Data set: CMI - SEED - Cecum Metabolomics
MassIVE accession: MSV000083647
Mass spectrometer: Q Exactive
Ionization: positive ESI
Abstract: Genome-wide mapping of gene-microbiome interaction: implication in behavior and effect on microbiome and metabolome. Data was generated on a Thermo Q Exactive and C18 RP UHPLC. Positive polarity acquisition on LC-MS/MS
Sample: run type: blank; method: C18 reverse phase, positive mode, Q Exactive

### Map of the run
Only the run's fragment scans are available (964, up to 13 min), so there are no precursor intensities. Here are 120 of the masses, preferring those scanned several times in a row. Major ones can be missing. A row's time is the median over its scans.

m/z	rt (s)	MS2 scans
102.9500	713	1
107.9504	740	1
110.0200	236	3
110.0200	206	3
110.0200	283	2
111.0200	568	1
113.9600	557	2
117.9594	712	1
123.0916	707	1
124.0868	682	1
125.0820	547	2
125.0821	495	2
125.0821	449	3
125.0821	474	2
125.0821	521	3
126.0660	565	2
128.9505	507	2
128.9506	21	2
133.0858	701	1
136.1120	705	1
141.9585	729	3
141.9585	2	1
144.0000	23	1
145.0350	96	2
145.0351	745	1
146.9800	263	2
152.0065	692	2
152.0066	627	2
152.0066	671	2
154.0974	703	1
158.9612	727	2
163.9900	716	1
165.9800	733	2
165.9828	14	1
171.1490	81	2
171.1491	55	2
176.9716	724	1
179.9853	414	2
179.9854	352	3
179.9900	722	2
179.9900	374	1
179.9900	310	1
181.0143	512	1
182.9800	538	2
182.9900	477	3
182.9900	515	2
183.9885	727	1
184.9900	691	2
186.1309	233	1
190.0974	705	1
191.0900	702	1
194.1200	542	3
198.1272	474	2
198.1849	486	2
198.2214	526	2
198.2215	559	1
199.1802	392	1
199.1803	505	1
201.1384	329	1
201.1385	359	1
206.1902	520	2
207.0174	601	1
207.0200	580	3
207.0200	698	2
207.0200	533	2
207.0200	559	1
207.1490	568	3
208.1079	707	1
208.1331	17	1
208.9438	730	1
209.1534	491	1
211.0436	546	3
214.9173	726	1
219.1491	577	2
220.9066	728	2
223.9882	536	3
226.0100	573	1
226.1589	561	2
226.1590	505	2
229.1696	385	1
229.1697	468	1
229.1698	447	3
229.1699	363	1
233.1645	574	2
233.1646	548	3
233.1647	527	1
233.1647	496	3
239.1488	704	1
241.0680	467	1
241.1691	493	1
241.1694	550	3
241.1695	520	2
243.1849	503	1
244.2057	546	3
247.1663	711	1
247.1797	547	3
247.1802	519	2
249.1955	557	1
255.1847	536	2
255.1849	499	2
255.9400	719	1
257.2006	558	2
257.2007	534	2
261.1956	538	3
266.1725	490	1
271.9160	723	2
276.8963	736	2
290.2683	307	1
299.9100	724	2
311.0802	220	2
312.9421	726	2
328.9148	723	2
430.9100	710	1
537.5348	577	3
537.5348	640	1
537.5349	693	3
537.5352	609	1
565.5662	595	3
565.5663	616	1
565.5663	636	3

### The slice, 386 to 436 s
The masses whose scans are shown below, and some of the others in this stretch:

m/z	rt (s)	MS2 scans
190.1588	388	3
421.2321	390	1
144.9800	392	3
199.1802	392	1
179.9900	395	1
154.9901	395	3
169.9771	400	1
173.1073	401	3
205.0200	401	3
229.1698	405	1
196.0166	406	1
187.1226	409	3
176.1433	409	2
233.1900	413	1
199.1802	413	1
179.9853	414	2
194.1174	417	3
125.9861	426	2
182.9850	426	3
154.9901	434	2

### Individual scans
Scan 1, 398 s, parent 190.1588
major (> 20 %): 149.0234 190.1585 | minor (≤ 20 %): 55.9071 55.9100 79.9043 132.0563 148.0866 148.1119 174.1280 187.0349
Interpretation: The ion is C13H20N+.

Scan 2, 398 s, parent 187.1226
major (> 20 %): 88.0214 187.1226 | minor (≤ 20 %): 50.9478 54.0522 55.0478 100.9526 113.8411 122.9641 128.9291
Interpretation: Tentative composition C12H15N2+. This scan alone may not settle the call.

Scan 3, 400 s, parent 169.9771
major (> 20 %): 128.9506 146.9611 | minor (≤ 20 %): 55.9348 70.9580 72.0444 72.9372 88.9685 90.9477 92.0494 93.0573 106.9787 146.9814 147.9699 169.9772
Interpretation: Reads as inorganic or metal-containing ion. Confidence 0.80.

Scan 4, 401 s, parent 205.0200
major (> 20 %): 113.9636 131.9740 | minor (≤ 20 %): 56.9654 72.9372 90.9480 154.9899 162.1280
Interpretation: Reads as inorganic or metal-containing ion. Confidence 0.80.

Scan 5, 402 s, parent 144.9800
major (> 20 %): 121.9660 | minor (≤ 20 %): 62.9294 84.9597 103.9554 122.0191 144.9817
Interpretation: Reads as inorganic or metal-containing ion. Confidence 0.80.

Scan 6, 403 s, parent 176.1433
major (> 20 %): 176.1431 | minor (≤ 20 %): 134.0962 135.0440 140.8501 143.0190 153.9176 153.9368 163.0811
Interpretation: The ion is C12H18N+.

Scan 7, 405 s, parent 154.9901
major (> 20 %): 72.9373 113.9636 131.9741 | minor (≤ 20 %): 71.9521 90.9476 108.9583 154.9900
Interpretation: Reads as inorganic or metal-containing ion. Confidence 0.80.

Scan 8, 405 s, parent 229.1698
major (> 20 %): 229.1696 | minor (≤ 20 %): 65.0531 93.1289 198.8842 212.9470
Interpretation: Tentative composition C15H21N2+. This scan alone may not settle the call.

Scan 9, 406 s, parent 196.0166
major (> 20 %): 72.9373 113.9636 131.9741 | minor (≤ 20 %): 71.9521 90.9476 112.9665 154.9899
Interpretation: Reads as inorganic or metal-containing ion. Confidence 0.80.

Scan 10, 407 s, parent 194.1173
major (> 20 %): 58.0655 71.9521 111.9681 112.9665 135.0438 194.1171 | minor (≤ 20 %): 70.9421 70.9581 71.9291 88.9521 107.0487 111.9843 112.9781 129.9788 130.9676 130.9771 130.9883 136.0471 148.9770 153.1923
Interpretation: Likely formula C11H16NO2 ([M]+, ion C11H16NO2+).

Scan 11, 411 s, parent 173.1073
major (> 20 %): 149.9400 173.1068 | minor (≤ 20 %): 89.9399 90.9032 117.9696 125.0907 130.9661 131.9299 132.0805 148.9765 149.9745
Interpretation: Reads as inorganic or metal-containing ion. Confidence 0.80.

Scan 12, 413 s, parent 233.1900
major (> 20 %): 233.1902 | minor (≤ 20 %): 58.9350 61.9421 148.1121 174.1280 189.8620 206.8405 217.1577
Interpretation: Tentative composition C16H25O+.

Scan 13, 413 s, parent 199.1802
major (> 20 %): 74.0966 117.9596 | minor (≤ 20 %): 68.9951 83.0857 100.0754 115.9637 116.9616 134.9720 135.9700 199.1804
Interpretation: Likely formula C11H22N2O ([M+H]+, ion C11H23N2O+). Confidence 0.76. Likely class: Organic carbonic acids and derivatives.
Structure candidates for C11H22N2O [M+H]+, most likely first: 3-cyclohexyl-1,1-diethylurea, CCN(CC)C(=O)NC1CCCCC1 0.49 | other 0.51
Peak formulas, by exact mass: 199.1804 precursor | 100.0754 C5H10NO+ | 83.0857 C6H11+ | 74.0966 C4H12N+

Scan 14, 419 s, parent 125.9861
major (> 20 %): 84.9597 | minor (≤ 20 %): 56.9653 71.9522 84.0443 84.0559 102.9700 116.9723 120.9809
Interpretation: Reads as calcium adduct ion (CaC3H4NO2+). Confidence 0.65.

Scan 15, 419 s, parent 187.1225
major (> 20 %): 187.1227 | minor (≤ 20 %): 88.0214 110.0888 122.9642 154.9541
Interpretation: Tentative composition C12H15N2+. This scan alone may not settle the call.

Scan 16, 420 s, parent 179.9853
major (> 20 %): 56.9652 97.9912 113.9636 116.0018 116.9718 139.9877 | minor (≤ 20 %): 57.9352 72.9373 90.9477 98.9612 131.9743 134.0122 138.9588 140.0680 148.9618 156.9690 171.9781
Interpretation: Reads as inorganic or metal-containing ion. Confidence 0.80.

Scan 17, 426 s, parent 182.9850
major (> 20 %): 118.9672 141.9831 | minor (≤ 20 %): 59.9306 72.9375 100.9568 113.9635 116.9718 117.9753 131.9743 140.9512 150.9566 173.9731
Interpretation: Reads as inorganic or metal-containing ion. Confidence 0.80.

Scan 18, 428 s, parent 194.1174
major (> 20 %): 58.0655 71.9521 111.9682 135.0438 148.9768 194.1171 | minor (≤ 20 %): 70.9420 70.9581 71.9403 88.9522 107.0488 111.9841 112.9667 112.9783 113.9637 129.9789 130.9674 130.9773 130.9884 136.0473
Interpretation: Likely formula C11H16NO2 ([M]+, ion C11H16NO2+).

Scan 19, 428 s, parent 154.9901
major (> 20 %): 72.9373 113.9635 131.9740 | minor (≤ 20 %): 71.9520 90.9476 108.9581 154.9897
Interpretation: Reads as inorganic or metal-containing ion. Confidence 0.80.

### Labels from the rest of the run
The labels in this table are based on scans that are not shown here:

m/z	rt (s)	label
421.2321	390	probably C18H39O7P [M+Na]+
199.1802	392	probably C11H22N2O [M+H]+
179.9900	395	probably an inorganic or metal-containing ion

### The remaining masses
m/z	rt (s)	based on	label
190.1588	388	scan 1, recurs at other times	probably C13H20N+ (perhaps background, or a peak's tail)
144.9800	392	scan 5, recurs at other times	probably an inorganic or metal-containing ion (perhaps background, or a peak's tail)
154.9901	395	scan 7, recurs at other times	probably an inorganic or metal-containing ion (perhaps background, or a peak's tail)
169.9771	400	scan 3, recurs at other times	probably an inorganic or metal-containing ion (perhaps background, or a peak's tail)
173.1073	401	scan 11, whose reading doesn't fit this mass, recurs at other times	not assigned (perhaps background, or a peak's tail)
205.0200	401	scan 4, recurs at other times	probably an inorganic or metal-containing ion (perhaps background, or a peak's tail)
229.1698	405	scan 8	tentatively C15H21N2+
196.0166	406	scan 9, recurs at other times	probably an inorganic or metal-containing ion (perhaps background, or a peak's tail)
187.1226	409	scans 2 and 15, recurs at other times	tentatively C12H15N2+ (perhaps background, or a peak's tail)
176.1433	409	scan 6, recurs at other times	probably C12H18N+ (perhaps background, or a peak's tail)
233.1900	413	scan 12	tentatively C16H25O+
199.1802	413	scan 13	probably C11H22N2O [M+H]+
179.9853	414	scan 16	probably an inorganic or metal-containing ion
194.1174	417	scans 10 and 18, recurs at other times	probably C11H16NO2 [M]+ (perhaps background, or a peak's tail)
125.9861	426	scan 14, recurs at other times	probably a calcium adduct ion (perhaps background, or a peak's tail)
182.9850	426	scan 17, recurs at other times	probably an inorganic or metal-containing ion (perhaps background, or a peak's tail)
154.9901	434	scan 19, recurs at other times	probably an inorganic or metal-containing ion (perhaps background, or a peak's tail)